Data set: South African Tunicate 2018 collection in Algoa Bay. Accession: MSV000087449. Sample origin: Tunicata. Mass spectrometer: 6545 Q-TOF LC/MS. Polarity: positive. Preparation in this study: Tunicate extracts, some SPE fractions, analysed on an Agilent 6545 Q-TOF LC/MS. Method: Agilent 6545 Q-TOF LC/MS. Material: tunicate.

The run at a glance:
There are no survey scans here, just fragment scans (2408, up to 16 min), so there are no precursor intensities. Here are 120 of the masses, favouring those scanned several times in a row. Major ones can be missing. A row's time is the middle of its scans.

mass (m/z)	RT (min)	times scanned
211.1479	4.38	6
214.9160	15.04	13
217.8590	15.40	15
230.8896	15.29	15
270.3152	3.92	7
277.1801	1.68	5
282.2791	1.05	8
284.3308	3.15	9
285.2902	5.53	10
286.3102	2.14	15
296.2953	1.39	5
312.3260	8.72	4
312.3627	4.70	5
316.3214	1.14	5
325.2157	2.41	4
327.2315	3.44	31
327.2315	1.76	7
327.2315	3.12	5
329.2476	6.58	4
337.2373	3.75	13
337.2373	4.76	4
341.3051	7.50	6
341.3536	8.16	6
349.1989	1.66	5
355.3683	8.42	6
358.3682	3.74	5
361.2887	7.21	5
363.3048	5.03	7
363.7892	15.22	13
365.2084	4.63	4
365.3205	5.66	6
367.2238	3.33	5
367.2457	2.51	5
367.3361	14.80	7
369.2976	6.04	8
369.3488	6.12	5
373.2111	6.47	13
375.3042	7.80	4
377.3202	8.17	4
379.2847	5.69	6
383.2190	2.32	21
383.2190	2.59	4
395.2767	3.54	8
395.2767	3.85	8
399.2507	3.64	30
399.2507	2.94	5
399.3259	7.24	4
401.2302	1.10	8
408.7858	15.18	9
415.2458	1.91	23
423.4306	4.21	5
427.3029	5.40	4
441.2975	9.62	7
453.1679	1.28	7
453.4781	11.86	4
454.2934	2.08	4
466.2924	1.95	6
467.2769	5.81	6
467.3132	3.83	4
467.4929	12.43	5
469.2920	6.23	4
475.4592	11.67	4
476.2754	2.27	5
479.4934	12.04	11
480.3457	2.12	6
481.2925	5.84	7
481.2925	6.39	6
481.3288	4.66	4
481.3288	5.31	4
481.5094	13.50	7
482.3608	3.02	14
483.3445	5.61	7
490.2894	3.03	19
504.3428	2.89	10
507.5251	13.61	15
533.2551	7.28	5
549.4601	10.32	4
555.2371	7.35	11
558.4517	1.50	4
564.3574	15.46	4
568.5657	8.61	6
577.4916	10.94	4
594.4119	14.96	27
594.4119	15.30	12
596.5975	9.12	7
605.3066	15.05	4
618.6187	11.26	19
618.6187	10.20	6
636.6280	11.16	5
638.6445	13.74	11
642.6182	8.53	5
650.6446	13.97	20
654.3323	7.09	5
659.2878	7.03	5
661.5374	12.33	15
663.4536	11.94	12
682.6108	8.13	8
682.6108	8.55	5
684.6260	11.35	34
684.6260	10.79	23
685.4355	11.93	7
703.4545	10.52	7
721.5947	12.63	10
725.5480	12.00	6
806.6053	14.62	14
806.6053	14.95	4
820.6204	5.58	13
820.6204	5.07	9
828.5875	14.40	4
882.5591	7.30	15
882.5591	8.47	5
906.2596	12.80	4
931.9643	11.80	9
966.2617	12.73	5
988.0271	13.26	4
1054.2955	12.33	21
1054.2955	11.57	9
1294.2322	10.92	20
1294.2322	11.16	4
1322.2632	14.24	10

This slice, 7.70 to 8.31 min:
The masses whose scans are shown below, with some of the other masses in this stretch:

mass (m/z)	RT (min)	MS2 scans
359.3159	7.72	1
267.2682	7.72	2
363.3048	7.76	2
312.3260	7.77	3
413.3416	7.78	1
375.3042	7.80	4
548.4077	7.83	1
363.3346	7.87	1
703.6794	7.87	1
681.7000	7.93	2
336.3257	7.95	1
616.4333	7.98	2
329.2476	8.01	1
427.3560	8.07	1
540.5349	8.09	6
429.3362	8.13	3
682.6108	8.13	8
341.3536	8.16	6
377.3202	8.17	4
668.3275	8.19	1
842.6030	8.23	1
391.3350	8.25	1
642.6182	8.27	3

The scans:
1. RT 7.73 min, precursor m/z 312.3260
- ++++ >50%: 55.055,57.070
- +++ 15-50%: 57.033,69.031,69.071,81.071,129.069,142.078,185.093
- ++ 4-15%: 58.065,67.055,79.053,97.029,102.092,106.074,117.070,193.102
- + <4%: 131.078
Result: Best ion formula, uncertain: C20H42NO+.
Assigned peaks: 55.055 C4H7+ | 57.033 C3H5O+ | 57.070 C4H9+ | 58.065 C3H8N+ | 67.055 C5H7+ | 69.071 C5H9+ | 102.092 C5H12NO+
Possible structures for C20H41NO [M+H]+ (probability): Icosanamide, CCCCCCCCCCCCCCCCCCCC(N)=O (37%) | none of these (63%)

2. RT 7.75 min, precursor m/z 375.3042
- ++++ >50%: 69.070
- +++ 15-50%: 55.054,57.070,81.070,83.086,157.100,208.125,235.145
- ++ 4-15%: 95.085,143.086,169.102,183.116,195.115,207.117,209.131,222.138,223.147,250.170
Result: Composition C28H39+; not identified further. This scan alone may not settle the call.
Assigned peaks: 55.054 C4H7+ | 57.070 C4H9+ | 69.070 C5H9+ | 81.070 C6H9+ | 83.086 C6H11+ | 95.085 C7H11+ | 143.086 C11H11+ | 169.102 C13H13+ | 183.116 C14H15+ | 207.117 C16H15+ | 208.125 C16H16+• | 209.131 C16H17+ | 223.147 C17H19+

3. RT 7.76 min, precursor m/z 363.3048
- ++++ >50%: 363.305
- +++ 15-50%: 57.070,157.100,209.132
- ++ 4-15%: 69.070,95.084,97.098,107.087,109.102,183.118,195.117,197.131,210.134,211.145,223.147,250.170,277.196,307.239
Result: Best ion formula, uncertain: C27H39+.
Assigned peaks: 57.070 C4H9+ | 69.070 C5H9+ | 109.102 C8H13+ | 157.100 C12H13+ | 195.117 C15H15+ | 197.131 C15H17+ | 209.132 C16H17+ | 223.147 C17H19+ | 277.196 C21H25+ | 363.305 precursor

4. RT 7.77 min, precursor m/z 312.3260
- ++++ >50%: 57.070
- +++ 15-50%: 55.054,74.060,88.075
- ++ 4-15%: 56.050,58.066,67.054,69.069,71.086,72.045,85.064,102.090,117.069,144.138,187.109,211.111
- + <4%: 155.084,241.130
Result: Likely formula C20H41NO ([M+H]+, ion C20H42NO+).
Assigned peaks: 55.054 C4H7+ | 56.050 C3H6N+ | 57.070 C4H9+ | 58.066 C3H8N+ | 67.054 C5H7+ | 69.069 C5H9+ | 71.086 C5H11+ | 72.045 C3H6NO+ | 74.060 C3H8NO+ | 85.064 C5H9O+ | 88.075 C4H10NO+ | 144.138 C8H18NO+
Possible structures for C20H41NO [M+H]+ (probability): Icosanamide, CCCCCCCCCCCCCCCCCCCC(N)=O (15%) | N-dodecyloctanamide, CCCCCCCCCCCCNC(=O)CCCCCCC (3%) | none of these (82%)

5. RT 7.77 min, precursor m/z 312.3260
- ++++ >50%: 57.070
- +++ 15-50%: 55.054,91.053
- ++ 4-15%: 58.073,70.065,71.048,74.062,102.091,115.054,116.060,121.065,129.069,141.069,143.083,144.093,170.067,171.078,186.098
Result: Composition C20H42NO+; not identified further.
Assigned peaks: 55.054 C4H7+ | 57.070 C4H9+ | 70.065 C4H8N+ | 71.048 C4H7O+ | 102.091 C5H12NO+

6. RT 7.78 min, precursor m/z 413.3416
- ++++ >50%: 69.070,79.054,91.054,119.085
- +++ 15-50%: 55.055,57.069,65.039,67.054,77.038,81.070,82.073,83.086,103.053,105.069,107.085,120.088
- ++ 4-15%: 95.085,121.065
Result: Best ion formula, uncertain: C28H45O2+.
Assigned peaks: 55.055 C4H7+ | 57.069 C4H9+ | 65.039 C5H5+ | 67.054 C5H7+ | 69.070 C5H9+ | 77.038 C6H5+ | 79.054 C6H7+ | 81.070 C6H9+ | 83.086 C6H11+ | 91.054 C7H7+ | 95.085 C7H11+ | 107.085 C8H11+ | 119.085 C9H11+ | 121.065 C8H9O+
Possible structures for C28H44O2 [M+H]+ (probability): zymosterol intermediate 1b, CC(C)=CCCC(C)C1CCC2C3=C(CCC21C)C1(C)CCC(O)C(C=O)C1CC3 (19%) | CCCCCCCCCCC1CC2(C)C(O)CCC2C2CCC3=CC(=O)CCC3=C12 (3%) | none of these (78%)

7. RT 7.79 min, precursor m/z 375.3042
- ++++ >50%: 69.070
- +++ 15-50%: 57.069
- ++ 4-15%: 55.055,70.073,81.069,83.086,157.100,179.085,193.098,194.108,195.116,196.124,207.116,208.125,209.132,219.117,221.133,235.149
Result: Composition C28H39+; not identified further.
Assigned peaks: 57.069 C4H9+ | 69.070 C5H9+ | 81.069 C6H9+ | 83.086 C6H11+ | 157.100 C12H13+ | 179.085 C14H11+ | 195.116 C15H15+ | 207.116 C16H15+ | 209.132 C16H17+ | 219.117 C17H15+ | 221.133 C17H17+ | 235.149 C18H19+

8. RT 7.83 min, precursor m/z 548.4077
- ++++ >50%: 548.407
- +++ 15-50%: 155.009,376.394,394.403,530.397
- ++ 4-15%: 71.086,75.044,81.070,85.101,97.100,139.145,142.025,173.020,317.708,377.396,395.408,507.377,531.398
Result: A weak lead: LPE O-24:2, C29H58NO6P, [M+H]+.
Assigned peaks: 71.086 C5H11+ | 75.044 C3H7O2+ | 81.070 C6H9+ | 85.101 C6H13+ | 155.009 C3H8O5P+ | 376.394 C26H50N+ | 394.403 C26H52NO+ | 530.397 C29H57NO5P+ | 548.407 precursor

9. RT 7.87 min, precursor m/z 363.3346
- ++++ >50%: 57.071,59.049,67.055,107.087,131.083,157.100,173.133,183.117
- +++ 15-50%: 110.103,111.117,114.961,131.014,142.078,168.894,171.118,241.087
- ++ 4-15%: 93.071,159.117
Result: Best ion formula, uncertain: C21H44N2NaO+. This ion alone may not settle the call.

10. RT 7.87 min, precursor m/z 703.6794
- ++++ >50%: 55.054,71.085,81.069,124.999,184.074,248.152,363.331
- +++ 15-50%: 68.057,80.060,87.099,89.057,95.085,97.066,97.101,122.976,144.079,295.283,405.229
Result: Fragments with one fitting formula: 97.101 C7H13+, 95.085 C7H11+, 71.085 C5H11+, 55.054 C4H7+. Formula: undetermined. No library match.

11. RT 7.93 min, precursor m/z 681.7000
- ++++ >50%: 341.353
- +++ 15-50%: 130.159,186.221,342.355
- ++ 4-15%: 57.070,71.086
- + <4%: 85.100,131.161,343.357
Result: The ion at 341.353 would be the monomer if this is a proton-bound dimer. Fragments with one fitting formula: 130.159 C8H20N+, 71.086 C5H11+, 57.070 C4H9+. Formula: undetermined. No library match.

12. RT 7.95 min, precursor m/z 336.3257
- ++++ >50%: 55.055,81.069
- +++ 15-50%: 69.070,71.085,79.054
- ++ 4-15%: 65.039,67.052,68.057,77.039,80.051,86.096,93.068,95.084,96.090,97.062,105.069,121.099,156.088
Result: A weak lead: FA 22:2 amide, C22H41NO, [M+H]+. This scan alone may not settle the call.
Assigned peaks: 55.055 C4H7+ | 65.039 C5H5+ | 69.070 C5H9+ | 71.085 C5H11+ | 77.039 C6H5+ | 79.054 C6H7+ | 86.096 C5H12N+

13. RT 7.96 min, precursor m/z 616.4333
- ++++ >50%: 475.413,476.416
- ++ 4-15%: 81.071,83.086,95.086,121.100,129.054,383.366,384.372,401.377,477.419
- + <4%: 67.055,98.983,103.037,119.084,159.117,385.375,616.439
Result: Composition C33H63NO7P+; not identified further. Class: Glycerophospholipids.
Assigned peaks: 81.071 C6H9+ | 83.086 C6H11+ | 95.086 C7H11+ | 129.054 C6H9O3+ | 383.366 C28H47+ | 401.377 C28H49O+ | 475.413 C31H55O3+ | 616.439 precursor

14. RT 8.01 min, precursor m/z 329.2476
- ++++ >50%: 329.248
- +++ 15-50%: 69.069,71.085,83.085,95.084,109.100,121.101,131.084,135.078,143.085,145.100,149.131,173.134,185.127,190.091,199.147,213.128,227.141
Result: Composition C22H33O2+; not identified further.

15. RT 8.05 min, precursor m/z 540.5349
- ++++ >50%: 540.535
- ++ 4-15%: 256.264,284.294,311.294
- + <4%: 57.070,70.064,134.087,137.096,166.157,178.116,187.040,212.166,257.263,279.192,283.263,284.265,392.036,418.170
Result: Composition C34H70NO3+; not identified further.
Assigned peaks: 57.070 C4H9+ | 70.064 C4H8N+ | 137.096 C9H13O+ | 256.264 C16H34NO+ | 283.263 C18H35O2+ | 284.294 C18H38NO+ | 311.294 C20H39O2+ | 540.535 precursor

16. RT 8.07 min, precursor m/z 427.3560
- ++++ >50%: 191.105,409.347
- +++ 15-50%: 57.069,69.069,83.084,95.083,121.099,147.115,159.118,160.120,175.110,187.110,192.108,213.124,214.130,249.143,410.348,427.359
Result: Best ion formula, uncertain: C29H47O2+.

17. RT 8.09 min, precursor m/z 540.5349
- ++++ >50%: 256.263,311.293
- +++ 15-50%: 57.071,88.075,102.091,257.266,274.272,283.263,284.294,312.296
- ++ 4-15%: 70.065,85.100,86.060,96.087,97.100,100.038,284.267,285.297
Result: Composition C34H70NO3+; not identified further.
Assigned peaks: 57.071 C4H9+ | 70.065 C4H8N+ | 85.100 C6H13+ | 86.060 C4H8NO+ | 88.075 C4H10NO+ | 102.091 C5H12NO+ | 256.263 C16H34NO+ | 283.263 C18H35O2+ | 284.294 C18H38NO+ | 311.293 C20H39O2+

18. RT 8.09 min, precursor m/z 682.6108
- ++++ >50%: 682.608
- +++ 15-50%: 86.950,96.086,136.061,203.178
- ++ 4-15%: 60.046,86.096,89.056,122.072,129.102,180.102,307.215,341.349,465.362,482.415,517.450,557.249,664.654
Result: Fragments with one fitting formula: 129.102 C6H13N2O+, 86.096 C5H12N+. Commonly read as 86.096 (leucine or isoleucine immonium), though other structures fit. Formula: undetermined. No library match.

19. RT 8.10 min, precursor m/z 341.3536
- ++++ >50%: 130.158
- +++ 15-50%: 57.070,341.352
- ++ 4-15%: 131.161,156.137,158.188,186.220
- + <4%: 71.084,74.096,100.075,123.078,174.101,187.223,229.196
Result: Likely formula C21H44N2O ([M+H]+, ion C21H45N2O+). This scan alone may not settle the call.
Assigned peaks: 57.070 C4H9+ | 130.158 C8H20N+ | 156.137 C9H18NO+ | 341.352 precursor

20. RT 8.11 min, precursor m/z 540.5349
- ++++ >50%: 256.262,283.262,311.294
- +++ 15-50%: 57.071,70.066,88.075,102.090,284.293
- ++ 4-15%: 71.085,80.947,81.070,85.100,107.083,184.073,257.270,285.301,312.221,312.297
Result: Composition C34H70NO3+; not identified further. Class: Fatty Acyls.
Assigned peaks: 57.071 C4H9+ | 70.066 C4H8N+ | 71.085 C5H11+ | 81.070 C6H9+ | 88.075 C4H10NO+ | 283.262 C18H35O2+ | 284.293 C18H38NO+ | 311.294 C20H39O2+

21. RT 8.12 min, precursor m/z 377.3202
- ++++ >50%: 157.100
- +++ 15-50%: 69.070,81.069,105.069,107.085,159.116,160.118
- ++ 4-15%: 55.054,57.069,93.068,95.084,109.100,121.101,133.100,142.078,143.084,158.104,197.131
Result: Composition C28H41+; not identified further.
Assigned peaks: 55.054 C4H7+ | 57.069 C4H9+ | 69.070 C5H9+ | 107.085 C8H11+ | 109.100 C8H13+ | 121.101 C9H13+ | 133.100 C10H13+ | 157.100 C12H13+ | 159.116 C12H15+
Possible structures for C28H44O2 [M+H-2H2O]+ (probability): CC1=C(C=CC2=CCCC3(C)C2CCC3C(C)C=CC(C)C(C)C)CC(O)CC1O (6%) | CC(C)C(C)C=CC(C)C1CCC2C3=C(CCC21C)C1(C)CCC(O)CC1(O)C=C3 (in silico) (5%) | none of these (89%)

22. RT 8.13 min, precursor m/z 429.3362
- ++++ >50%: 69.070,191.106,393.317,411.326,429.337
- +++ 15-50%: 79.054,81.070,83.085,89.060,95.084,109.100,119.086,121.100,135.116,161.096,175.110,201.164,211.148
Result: Composition C28H45O3+; not identified further.
Assigned peaks: 69.070 C5H9+ | 79.054 C6H7+ | 81.070 C6H9+ | 83.085 C6H11+ | 119.086 C9H11+ | 121.100 C9H13+ | 161.096 C11H13O+ | 191.106 C12H15O2+ | 201.164 C15H21+ | 211.148 C16H19+ | 393.317 C28H41O+ | 411.326 C28H43O2+ | 429.337 precursor

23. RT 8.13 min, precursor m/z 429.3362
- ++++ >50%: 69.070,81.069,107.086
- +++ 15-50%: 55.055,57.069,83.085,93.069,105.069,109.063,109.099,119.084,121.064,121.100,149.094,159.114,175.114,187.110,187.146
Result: Composition C28H45O3+; not identified further.
Assigned peaks: 55.055 C4H7+ | 57.069 C4H9+ | 69.070 C5H9+ | 81.069 C6H9+ | 83.085 C6H11+ | 93.069 C7H9+ | 107.086 C8H11+ | 119.084 C9H11+ | 121.064 C8H9O+ | 121.100 C9H13+

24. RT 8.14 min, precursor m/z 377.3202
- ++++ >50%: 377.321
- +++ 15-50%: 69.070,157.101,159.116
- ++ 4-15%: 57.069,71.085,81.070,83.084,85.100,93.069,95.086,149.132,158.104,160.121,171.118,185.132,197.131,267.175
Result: Composition C28H41+; not identified further.
Assigned peaks: 69.070 C5H9+ | 71.085 C5H11+ | 81.070 C6H9+ | 95.086 C7H11+ | 149.132 C11H17+ | 157.101 C12H13+ | 159.116 C12H15+ | 185.132 C14H17+ | 197.131 C15H17+ | 377.321 precursor
Possible structures for C28H44O2 [M+H-2H2O]+ (probability): CC1=C(C=CC2=CCCC3(C)C2CCC3C(C)C=CC(C)C(C)C)CC(O)CC1O (6%) | CC(C)C(C)C=CC(C)C1CCC2C3=C(CCC21C)C1(C)CCC(O)CC1(O)C=C3 (in silico) (5%) | none of these (89%)

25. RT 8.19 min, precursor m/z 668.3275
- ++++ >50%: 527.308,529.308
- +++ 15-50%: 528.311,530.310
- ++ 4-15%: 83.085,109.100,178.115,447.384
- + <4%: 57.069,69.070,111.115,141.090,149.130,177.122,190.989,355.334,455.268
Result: Precursor loses C2H8NO4P to 527.308. Candidate ion formulas, none certain: C33H50NO13+, score 0.41. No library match.

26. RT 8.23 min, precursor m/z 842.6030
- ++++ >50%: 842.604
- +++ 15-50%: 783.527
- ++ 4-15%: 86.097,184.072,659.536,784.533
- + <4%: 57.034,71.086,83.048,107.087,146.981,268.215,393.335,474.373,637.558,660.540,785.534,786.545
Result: Likely formula C48H86NO7P ([M+Na]+, ion C48H86NNaO7P+). Class: Glycerophospholipids.
Assigned peaks: 57.034 C3H5O+ | 71.086 C5H11+ | 83.048 C5H7O+ | 86.097 C5H12N+ | 146.981 C2H5NaO4P+ | 783.527 C45H77NaO7P+ | 842.604 precursor

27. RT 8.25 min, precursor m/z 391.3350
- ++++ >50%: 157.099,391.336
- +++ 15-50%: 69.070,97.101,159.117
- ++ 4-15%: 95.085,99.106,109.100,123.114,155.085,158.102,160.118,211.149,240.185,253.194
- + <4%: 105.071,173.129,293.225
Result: Fragments with one fitting formula: 159.117 C12H15+, 155.085 C12H11+, 97.101 C7H13+, 95.085 C7H11+, 69.070 C5H9+. Formula: undetermined. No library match.

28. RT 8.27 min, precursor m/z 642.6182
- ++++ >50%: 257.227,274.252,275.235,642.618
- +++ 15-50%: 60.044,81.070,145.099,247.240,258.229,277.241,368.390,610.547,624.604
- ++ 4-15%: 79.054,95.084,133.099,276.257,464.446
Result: Level 4: C43H80NO2+.
Assigned peaks: 60.044 C2H6NO+ | 79.054 C6H7+ | 81.070 C6H9+ | 257.227 C19H29+ | 274.252 C19H32N+ | 275.235 C19H31O+ | 368.390 C24H50NO+ | 464.446 C30H58NO2+ | 624.604 C43H78NO+ | 642.618 precursor

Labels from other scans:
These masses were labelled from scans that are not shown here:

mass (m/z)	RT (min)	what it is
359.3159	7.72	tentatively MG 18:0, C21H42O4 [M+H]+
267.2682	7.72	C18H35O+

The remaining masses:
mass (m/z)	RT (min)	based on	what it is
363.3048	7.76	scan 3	tentatively C27H39+
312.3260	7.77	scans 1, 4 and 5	probably C20H41NO [M+H]+
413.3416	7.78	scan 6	tentatively C28H45O2+
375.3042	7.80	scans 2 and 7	probably C28H39+
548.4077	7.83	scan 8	tentatively LPE O-24:2, C29H58NO6P [M+H]+
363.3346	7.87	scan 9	tentatively C21H44N2NaO+
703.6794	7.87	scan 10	unlabelled
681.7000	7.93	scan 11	unlabelled
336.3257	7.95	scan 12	tentatively FA 22:2 amide, C22H41NO [M+H]+, usually a lab contaminant
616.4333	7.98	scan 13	C33H63NO7P+
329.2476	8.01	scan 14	probably C22H33O2+
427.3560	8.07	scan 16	tentatively C29H47O2+
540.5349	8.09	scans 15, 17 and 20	C34H70NO3+
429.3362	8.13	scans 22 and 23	C28H45O3+
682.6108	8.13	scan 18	unlabelled
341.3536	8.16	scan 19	probably C21H44N2O [M+H]+
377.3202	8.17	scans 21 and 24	C28H41+
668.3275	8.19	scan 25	unlabelled
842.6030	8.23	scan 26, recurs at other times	probably C48H86NO7P [M+Na]+ (perhaps background, or a peak's tail)
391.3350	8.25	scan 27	unlabelled
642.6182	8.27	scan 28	C43H80NO2+